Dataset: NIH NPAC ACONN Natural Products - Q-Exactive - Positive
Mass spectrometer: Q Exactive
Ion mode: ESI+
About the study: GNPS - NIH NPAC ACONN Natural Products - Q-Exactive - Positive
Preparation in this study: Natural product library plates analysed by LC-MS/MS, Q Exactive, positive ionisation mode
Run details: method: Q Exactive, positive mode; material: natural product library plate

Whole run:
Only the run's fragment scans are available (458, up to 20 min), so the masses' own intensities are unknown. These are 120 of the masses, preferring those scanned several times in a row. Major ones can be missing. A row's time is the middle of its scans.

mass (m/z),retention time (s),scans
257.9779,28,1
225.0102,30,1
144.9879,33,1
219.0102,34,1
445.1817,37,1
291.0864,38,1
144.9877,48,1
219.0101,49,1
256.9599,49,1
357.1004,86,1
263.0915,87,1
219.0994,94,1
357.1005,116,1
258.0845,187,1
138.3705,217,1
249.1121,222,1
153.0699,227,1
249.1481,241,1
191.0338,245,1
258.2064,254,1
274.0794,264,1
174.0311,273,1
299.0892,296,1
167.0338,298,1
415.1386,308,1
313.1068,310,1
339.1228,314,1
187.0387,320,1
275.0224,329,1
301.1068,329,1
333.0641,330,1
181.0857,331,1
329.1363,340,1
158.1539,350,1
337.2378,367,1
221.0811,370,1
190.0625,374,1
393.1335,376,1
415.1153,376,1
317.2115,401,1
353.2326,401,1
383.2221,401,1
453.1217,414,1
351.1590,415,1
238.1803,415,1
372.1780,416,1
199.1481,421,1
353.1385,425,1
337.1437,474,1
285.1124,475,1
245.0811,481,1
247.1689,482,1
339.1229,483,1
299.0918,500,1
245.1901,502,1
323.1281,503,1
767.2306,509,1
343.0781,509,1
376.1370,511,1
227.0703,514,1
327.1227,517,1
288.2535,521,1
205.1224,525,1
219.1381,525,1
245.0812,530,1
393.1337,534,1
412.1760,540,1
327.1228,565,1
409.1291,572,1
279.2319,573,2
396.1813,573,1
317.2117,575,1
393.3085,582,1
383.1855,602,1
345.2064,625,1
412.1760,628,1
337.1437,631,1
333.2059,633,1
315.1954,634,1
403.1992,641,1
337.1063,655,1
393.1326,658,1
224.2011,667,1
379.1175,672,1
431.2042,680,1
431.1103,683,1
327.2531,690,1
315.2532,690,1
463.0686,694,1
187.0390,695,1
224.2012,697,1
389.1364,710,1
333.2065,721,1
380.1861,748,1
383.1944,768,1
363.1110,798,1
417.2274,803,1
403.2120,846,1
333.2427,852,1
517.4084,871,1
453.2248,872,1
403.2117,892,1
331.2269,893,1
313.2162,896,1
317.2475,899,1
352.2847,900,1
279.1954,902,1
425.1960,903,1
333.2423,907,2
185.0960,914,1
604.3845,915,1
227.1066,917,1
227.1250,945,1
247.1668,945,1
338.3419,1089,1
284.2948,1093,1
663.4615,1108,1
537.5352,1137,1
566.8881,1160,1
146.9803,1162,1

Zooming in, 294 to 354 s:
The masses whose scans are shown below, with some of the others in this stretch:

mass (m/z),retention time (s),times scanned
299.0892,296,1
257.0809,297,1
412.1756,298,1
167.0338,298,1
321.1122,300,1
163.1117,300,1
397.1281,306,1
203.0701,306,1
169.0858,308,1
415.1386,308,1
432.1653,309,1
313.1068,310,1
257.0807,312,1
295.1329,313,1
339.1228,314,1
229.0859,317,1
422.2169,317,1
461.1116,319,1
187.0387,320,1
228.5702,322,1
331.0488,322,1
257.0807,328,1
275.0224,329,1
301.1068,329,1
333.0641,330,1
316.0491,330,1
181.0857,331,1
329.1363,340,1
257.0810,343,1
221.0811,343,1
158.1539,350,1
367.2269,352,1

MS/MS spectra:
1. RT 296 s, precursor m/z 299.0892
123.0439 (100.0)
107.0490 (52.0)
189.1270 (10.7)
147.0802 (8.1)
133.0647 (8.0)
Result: Tentative composition C15H16NaO5+. (p = 0.56).
Peak assignments:
- 107.0490 C7H7O+
- 123.0439 C7H7O2+
- 133.0647 C9H9O+
- 147.0802 C10H11O+

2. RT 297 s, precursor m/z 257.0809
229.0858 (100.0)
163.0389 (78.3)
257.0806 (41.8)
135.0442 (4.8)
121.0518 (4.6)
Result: Composition C15H13O4+; not identified further. (p = 1.00).
Peak assignments:
- 135.0442 C8H7O2+
- 163.0389 C9H7O3+ loss of C6H6O
- 229.0858 C14H13O3+ loss of CO
- 257.0806 C15H13O4+ (precursor)

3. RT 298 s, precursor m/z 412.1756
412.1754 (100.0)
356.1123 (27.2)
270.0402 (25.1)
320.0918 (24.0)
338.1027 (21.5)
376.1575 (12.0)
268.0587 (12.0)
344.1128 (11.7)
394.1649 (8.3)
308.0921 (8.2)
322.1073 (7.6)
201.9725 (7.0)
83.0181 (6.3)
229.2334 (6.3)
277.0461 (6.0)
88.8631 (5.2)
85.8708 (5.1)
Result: Tentative composition C23H26NO6+. (p = 0.83).
Peak assignments:
- 270.0402 C14H8NO5+
- 308.0921 C18H14NO4+
- 322.1073 C19H16NO4+ loss of C4H10O2
- 338.1027 C19H16NO5+ loss of C4H10O
- 344.1128 C18H18NO6+ loss of C5H8
- 356.1123 C19H18NO6+ loss of C4H8
- 394.1649 C23H24NO5+ loss of H2O
- 412.1754 C23H26NO6+ (precursor)

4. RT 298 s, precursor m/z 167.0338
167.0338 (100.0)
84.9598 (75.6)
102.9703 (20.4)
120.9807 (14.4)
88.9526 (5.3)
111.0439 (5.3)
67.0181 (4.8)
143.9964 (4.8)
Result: Reads as calcium adduct ion (CaC3H10N3ONa+). (p = 0.67)

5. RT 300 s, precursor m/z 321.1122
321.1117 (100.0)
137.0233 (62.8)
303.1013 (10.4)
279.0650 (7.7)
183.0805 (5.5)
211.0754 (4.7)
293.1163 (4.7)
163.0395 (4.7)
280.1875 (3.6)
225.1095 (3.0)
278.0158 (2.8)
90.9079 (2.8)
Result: Likely formula C20H16O4 ([M+H]+, ion C20H17O4+). (p = 1.00).
Possible structures for C20H16O4 [M+H]+ (probability):
- 34% Corylin, CC1(C)C=Cc2cc(-c3coc4cc(O)ccc4c3=O)ccc2O1
- 66% other
Peak assignments:
- 137.0233 C7H5O3+
- 163.0395 C9H7O3+
- 183.0805 C13H11O+
- 211.0754 C14H11O2+
- 279.0650 C17H11O4+ loss of C3H6
- 293.1163 C19H17O3+ loss of CO
- 303.1013 C20H15O3+ loss of H2O
- 321.1117 C20H17O4+ (precursor)

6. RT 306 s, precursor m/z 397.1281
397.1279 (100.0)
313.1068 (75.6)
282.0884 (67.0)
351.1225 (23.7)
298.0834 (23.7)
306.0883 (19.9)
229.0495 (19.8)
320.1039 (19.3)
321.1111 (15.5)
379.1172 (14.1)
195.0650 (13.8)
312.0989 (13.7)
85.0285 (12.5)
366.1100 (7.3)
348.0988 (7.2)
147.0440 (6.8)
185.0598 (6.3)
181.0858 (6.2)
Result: Composition C22H21O7+; not identified further. (p = 1.00). Class: Lignan lactones.
Peak assignments:
- 85.0285 C4H5O2+
- 147.0440 C9H7O2+
- 181.0858 C10H13O3+
- 185.0598 C12H9O2+
- 195.0650 C10H11O4+
- 229.0495 C13H9O4+
- 282.0884 C17H14O4+•
- 298.0834 C17H14O5+•
- 306.0883 C19H14O4+•
- 312.0989 C18H16O5+•
- 313.1068 C18H17O5+ loss of C4H4O2
- 320.1039 C20H16O4+•
- 321.1111 C20H17O4+ loss of C2H4O3
- 351.1225 C21H19O5+ loss of CH2O2
- 379.1172 C22H19O6+ loss of H2O
- 397.1279 C22H21O7+ (precursor)

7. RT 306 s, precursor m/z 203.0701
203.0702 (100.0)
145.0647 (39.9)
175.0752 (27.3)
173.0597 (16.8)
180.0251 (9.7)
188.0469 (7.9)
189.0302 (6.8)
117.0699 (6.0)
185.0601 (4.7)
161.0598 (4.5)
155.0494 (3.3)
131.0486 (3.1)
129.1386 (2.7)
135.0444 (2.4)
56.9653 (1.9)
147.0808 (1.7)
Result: Composition C12H11O3+; not identified further. (p = 0.98).
Peak assignments:
- 117.0699 C9H9+ loss of C3H2O3
- 131.0486 C9H7O+ loss of C3H4O2
- 135.0444 C8H7O2+ loss of C4H4O
- 145.0647 C10H9O+ loss of C2H2O2
- 147.0808 C10H11O+ loss of C2O2
- 155.0494 C11H7O+ loss of CH4O2
- 161.0598 C10H9O2+ loss of C2H2O
- 173.0597 C11H9O2+ loss of CH2O
- 175.0752 C11H11O2+ loss of CO
- 185.0601 C12H9O2+ loss of H2O
- 188.0469 C11H8O3+•
- 203.0702 C12H11O3+ (precursor)

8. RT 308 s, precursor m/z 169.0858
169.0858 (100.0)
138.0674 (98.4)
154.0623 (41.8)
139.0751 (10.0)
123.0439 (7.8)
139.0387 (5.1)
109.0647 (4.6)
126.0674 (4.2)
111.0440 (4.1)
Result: Likely formula C9H12O3 ([M+H]+, ion C9H13O3+). (p = 1.00). Class: Benzene and substituted derivatives.
Possible structures for C9H12O3 [M+H]+ (probability):
- 25% 1,2,4-Trimethoxybenzene, COc1ccc(OC)c(OC)c1
- 8% 1,2,3-trimethoxybenzene, COc1cccc(OC)c1OC
- 67% other
Peak assignments:
- 109.0647 C7H9O+ loss of C2H4O2
- 111.0440 C6H7O2+ loss of C3H6O
- 123.0439 C7H7O2+ loss of C2H6O
- 138.0674 C8H10O2+•
- 139.0387 C7H7O3+ loss of C2H6
- 139.0751 C8H11O2+ loss of CH2O
- 154.0623 C8H10O3+•
- 169.0858 C9H13O3+ (precursor)

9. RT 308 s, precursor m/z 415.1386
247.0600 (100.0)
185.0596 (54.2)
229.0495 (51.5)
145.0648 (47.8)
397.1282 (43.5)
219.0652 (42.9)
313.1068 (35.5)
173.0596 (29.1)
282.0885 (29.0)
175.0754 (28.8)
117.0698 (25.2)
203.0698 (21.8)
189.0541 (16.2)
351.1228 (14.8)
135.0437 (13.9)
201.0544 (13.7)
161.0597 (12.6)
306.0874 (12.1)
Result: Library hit: Podophyllotoxin; C22H22O8; [M+H]+; COc1cc(C2c3cc4c(cc3C(O)C3COC(=O)C23)OCO4)cc(OC)c1OC. Compound class: Lignans, neolignans and related compounds / Lignan lactones.
Peak assignments:
- 117.0698 C9H9+
- 135.0437 C8H7O2+
- 145.0648 C10H9O+
- 161.0597 C10H9O2+
- 173.0596 C11H9O2+
- 175.0754 C11H11O2+
- 185.0596 C12H9O2+
- 189.0541 C11H9O3+
- 201.0544 C12H9O3+
- 203.0698 C12H11O3+
- 219.0652 C12H11O4+
- 229.0495 C13H9O4+
- 247.0600 C13H11O5+
- 282.0885 C17H14O4+•
- 313.1068 C18H17O5+
- 351.1228 C21H19O5+ loss of CH2O2 + H2O
- 397.1282 C22H21O7+ loss of H2O

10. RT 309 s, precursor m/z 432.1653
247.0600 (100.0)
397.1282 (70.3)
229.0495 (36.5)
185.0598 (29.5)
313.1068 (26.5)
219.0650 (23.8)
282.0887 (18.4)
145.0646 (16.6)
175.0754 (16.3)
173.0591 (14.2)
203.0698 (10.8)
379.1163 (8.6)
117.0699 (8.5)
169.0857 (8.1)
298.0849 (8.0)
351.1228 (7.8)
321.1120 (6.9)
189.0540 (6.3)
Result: Comes out with scan 9, and together they fit one molecule, C22H22O8, as [M+H]+ there and [M+NH4]+ here. Level 2: Podophyllotoxin | C22H22O8 | [M+NH4]+ | COc1cc(C2c3cc4c(cc3C(O)C3COC(=O)C23)OCO4)cc(OC)c1OC. Belongs to Lignans, neolignans and related compounds > Lignan lactones.
Peak assignments:
- 117.0699 C9H9+
- 145.0646 C10H9O+
- 169.0857 C9H13O3+
- 173.0591 C11H9O2+
- 175.0754 C11H11O2+
- 185.0598 C12H9O2+
- 189.0540 C11H9O3+
- 203.0698 C12H11O3+
- 219.0650 C12H11O4+
- 229.0495 C13H9O4+
- 247.0600 C13H11O5+
- 282.0887 C17H14O4+•
- 313.1068 C18H17O5+
- 321.1120 C20H17O4+
- 351.1228 C21H19O5+
- 379.1163 C22H19O6+ loss of 2 H2O + NH3
- 397.1282 C22H21O7+ loss of H2O + NH3

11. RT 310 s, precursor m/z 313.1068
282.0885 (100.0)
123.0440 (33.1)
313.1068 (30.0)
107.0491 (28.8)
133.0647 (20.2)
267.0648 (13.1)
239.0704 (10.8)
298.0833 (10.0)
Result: Composition C18H17O5+; not identified further. (p = 0.99).
Peak assignments:
- 107.0491 C7H7O+
- 123.0440 C7H7O2+
- 133.0647 C9H9O+
- 239.0704 C15H11O3+ loss of C3H6O2
- 267.0648 C16H11O4+ loss of C2H6O
- 282.0885 C17H14O4+•
- 313.1068 C18H17O5+ (precursor)

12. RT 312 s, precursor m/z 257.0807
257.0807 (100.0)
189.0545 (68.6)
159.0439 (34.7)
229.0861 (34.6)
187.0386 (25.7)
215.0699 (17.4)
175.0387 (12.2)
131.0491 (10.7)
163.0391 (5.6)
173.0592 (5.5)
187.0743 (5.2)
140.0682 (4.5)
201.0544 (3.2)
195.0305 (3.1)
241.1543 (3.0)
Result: Composition C15H13O4+; not identified further. (p = 1.00). Class: Coumarins and derivatives.
Peak assignments:
- 131.0491 C9H7O+
- 159.0439 C10H7O2+ loss of C5H6O2
- 163.0391 C9H7O3+ loss of C6H6O
- 173.0592 C11H9O2+ loss of C4H4O2
- 175.0387 C10H7O3+ loss of C5H6O
- 187.0386 C11H7O3+ loss of C4H6O
- 189.0545 C11H9O3+ loss of C4H4O
- 201.0544 C12H9O3+ loss of C3H4O
- 215.0699 C13H11O3+ loss of C2H2O
- 229.0861 C14H13O3+ loss of CO
- 257.0807 C15H13O4+ (precursor)

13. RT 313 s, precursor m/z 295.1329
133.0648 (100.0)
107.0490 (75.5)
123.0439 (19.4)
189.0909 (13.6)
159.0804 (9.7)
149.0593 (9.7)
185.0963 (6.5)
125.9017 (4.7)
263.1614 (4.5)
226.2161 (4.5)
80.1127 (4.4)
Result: Composition C19H19O3+; not identified further. (p = 0.98).
Peak assignments:
- 107.0490 C7H7O+
- 123.0439 C7H7O2+
- 133.0648 C9H9O+
- 149.0593 C9H9O2+
- 159.0804 C11H11O+
- 185.0963 C13H13O+
- 189.0909 C12H13O2+

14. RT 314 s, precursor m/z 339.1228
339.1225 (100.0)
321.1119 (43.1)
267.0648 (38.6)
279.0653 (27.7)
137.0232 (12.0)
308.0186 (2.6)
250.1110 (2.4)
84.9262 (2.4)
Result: Composition C20H19O5+; not identified further. (p = 1.00). Class: Isoflavonoids.
Peak assignments:
- 137.0232 C7H5O3+
- 267.0648 C16H11O4+ loss of C4H8O
- 279.0653 C17H11O4+ loss of C3H8O
- 321.1119 C20H17O4+ loss of H2O
- 339.1225 C20H19O5+ (precursor)

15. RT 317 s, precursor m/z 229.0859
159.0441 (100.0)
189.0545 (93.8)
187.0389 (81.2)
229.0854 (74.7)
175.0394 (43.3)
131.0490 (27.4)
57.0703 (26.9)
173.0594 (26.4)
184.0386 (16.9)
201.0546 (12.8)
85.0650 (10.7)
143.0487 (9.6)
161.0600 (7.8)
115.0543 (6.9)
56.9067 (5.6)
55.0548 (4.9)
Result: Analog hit: Meranzin | COc1ccc2ccc(=O)oc2c1CC1OC1(C)C | [M+H-H2O]+ | delta -14.0157 | -CH2. That gives C14H13O3+. The link is tentative.
Peak assignments:
- 55.0548 C4H7+
- 131.0490 C9H7O+ loss of C5H6O2
- 159.0441 C10H7O2+ loss of C4H6O
- 173.0594 C11H9O2+ loss of C3H4O
- 175.0394 C10H7O3+ loss of C4H6
- 187.0389 C11H7O3+ loss of C3H6
- 189.0545 C11H9O3+ loss of C3H4
- 201.0546 C12H9O3+ loss of C2H4
- 229.0854 C14H13O3+ (precursor)

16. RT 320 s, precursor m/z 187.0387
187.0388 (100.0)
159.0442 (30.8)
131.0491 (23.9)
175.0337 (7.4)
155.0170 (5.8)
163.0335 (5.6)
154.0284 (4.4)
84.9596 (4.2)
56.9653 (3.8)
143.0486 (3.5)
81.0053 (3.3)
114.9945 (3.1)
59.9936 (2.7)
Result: Composition C11H7O3+; not identified further. May be an in-source fragment. (p = 0.98).
Peak assignments:
- 131.0491 C9H7O+ loss of C2O2
- 143.0486 C10H7O+ loss of CO2
- 159.0442 C10H7O2+ loss of CO
- 187.0388 C11H7O3+ (precursor)

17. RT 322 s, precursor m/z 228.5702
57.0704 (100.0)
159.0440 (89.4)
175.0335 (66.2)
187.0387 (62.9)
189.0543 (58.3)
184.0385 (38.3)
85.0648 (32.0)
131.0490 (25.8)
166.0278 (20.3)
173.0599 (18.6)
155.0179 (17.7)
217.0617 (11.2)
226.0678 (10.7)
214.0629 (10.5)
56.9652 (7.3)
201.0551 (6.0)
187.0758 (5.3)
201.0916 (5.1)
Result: No confident match or formula.

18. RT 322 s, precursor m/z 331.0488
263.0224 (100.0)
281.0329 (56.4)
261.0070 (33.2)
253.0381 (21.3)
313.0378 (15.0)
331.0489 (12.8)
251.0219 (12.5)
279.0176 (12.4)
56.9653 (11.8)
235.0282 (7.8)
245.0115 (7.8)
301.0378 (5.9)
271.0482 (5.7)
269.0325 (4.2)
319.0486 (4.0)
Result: Precursor loses H2O to 313.0378. Formula candidates: C13H15O8S+, score 0.15.

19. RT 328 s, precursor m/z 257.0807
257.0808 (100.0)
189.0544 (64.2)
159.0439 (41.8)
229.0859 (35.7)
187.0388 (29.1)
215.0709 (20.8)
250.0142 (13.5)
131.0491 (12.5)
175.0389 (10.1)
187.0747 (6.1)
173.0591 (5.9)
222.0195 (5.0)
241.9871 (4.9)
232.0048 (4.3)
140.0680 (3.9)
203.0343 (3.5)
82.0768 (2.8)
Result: Composition C15H13O4+; not identified further. (p = 1.00). Class: Coumarins and derivatives.
Peak assignments:
- 131.0491 C9H7O+
- 159.0439 C10H7O2+ loss of C5H6O2
- 173.0591 C11H9O2+ loss of C4H4O2
- 175.0389 C10H7O3+ loss of C5H6O
- 187.0388 C11H7O3+ loss of C4H6O
- 187.0747 C12H11O2+ loss of C3H2O2
- 189.0544 C11H9O3+ loss of C4H4O
- 203.0343 C11H7O4+ loss of C4H6
- 215.0709 C13H11O3+ loss of C2H2O
- 229.0859 C14H13O3+ loss of CO
- 257.0808 C15H13O4+ (precursor)

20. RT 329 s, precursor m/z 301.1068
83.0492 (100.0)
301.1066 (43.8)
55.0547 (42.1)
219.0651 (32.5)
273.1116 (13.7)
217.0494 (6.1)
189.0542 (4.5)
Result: Composition C17H17O5+; not identified further. (p = 0.99).
Peak assignments:
- 55.0547 C4H7+
- 83.0492 C5H7O+
- 189.0542 C11H9O3+
- 217.0494 C12H9O4+ loss of C5H8O
- 219.0651 C12H11O4+ loss of C5H6O
- 273.1116 C16H17O4+ loss of CO
- 301.1066 C17H17O5+ (precursor)

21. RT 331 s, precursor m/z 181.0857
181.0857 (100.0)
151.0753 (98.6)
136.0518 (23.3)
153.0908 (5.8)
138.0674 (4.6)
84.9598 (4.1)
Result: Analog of (3,5-dimethoxyphenyl)methan-1-ol (COc1cc(CO)cc(OC)c1); mass difference +12.0000, +C. Ion C10H13O3+, neutral C10H12O3. The link is tentative.
Peak assignments:
- 136.0518 C8H8O2+•
- 151.0753 C9H11O2+ loss of CH2O
- 181.0857 C10H13O3+ (precursor)

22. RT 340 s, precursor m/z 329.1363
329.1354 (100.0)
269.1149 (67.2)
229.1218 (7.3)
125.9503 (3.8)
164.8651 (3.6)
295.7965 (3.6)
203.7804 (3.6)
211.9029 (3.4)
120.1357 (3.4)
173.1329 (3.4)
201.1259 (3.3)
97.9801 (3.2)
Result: Likely formula C17H22O5 ([M+Na]+, ion C17H22NaO5+). (p = 0.81). Class: Prenol lipids.
Possible structures for C17H22O5 [M+Na]+ (probability):
- 9% Matricin, CC(=O)OC1CC(C)=C2C=CC(C)(O)C2C2OC(=O)C(C)C12
- 3% Xanthinin, C=C1C(=O)OC2CC(C)C(C(CC(C)=O)OC(C)=O)=CCC12
- 88% other
Peak assignments:
- 173.1329 C13H17+
- 229.1218 C15H17O2+
- 269.1149 C15H18NaO3+ loss of C2H4O2
- 329.1354 C17H22NaO5+ (precursor)

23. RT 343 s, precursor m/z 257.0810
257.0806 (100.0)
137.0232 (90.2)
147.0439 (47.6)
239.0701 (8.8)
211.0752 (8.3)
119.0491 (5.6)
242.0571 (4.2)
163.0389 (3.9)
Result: Putatively isoliquiritigenin (C15H12O4, [M+H]+): O=C(C=Cc1ccc(O)cc1)c1ccc(O)cc1O Alternative with the same formula: Liquiritigenin (O=C1CC(c2ccc(O)cc2)Oc2cc(O)ccc21). Belongs to Phenylpropanoids and polyketides / Linear 1,3-diarylpropanoids.
Peak assignments:
- 119.0491 C8H7O+
- 137.0232 C7H5O3+
- 147.0439 C9H7O2+
- 163.0389 C9H7O3+ loss of C6H6O
- 211.0752 C14H11O2+ loss of CH2O2
- 239.0701 C15H11O3+ loss of H2O
- 257.0806 C15H13O4+ (precursor)

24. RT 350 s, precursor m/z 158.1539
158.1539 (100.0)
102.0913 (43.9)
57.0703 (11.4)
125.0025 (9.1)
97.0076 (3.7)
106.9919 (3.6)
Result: Likely formula C9H19NO ([M+H]+, ion C9H20NO+). (p = 0.95).
Peak assignments:
- 57.0703 C4H9+
- 102.0913 C5H12NO+ loss of C4H8
- 158.1539 C9H20NO+ (precursor)

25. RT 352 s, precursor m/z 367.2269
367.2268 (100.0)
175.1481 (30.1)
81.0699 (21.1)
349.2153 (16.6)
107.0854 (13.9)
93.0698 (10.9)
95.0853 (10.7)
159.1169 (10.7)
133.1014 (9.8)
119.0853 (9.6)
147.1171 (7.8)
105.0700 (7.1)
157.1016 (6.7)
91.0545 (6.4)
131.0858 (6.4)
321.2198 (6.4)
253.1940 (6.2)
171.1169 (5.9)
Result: Composition C24H31O3+; not identified further. (p = 1.00). Class: Steroids and steroid derivatives.
Peak assignments:
- 81.0699 C6H9+
- 91.0545 C7H7+
- 93.0698 C7H9+
- 95.0853 C7H11+
- 105.0700 C8H9+
- 107.0854 C8H11+
- 119.0853 C9H11+
- 131.0858 C10H11+
- 133.1014 C10H13+
- 147.1171 C11H15+
- 157.1016 C12H13+
- 159.1169 C12H15+
- 171.1169 C13H15+
- 175.1481 C13H19+
- 349.2153 C24H29O2+ loss of H2O
- 367.2268 C24H31O3+ (precursor)

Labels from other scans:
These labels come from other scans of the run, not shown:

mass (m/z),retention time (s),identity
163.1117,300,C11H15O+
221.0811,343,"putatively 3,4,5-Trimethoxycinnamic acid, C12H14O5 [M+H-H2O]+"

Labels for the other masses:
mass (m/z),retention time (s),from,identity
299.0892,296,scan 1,tentatively C15H16NaO5+
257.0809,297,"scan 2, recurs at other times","C15H13O4+ (perhaps background, or a peak's tail)"
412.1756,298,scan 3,tentatively C23H26NO6+
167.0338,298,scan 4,probably a calcium adduct ion
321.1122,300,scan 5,probably C20H16O4 [M+H]+
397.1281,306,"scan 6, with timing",probably [M+H-H2O]+ of the molecule that gives 415.1386 (putatively Podophyllotoxin)
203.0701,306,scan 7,C12H11O3+
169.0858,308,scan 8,probably C9H12O3 [M+H]+
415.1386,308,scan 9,"putatively Podophyllotoxin, C22H22O8 [M+H]+"
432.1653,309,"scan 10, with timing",probably [M+NH4]+ of the molecule that gives 415.1386 (putatively Podophyllotoxin)
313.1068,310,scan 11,C18H17O5+
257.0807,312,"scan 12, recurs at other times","C15H13O4+ (perhaps background, or a peak's tail)"
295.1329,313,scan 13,C19H19O3+
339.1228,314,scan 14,C20H19O5+
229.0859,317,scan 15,C14H13O3+
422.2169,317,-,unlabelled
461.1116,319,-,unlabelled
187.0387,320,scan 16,probably C11H7O3+
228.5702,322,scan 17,unlabelled
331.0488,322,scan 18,unlabelled
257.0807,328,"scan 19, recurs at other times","C15H13O4+ (perhaps background, or a peak's tail)"
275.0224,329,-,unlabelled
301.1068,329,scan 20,C17H17O5+
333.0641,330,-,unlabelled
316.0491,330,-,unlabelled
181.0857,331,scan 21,C10H13O3+
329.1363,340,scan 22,probably C17H22O5 [M+Na]+
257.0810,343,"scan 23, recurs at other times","putatively isoliquiritigenin or an isomer, C15H12O4 [M+H]+ (perhaps background, or a peak's tail)"
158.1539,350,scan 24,probably C9H19NO [M+H]+
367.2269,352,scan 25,C24H31O3+

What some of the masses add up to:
- At 308 s, 3 masses probably come from one molecule, putatively Podophyllotoxin (C22H22O8): 415.1386 [M+H]+, 432.1653 [M+NH4]+ and 397.1281 [M+H-H2O]+.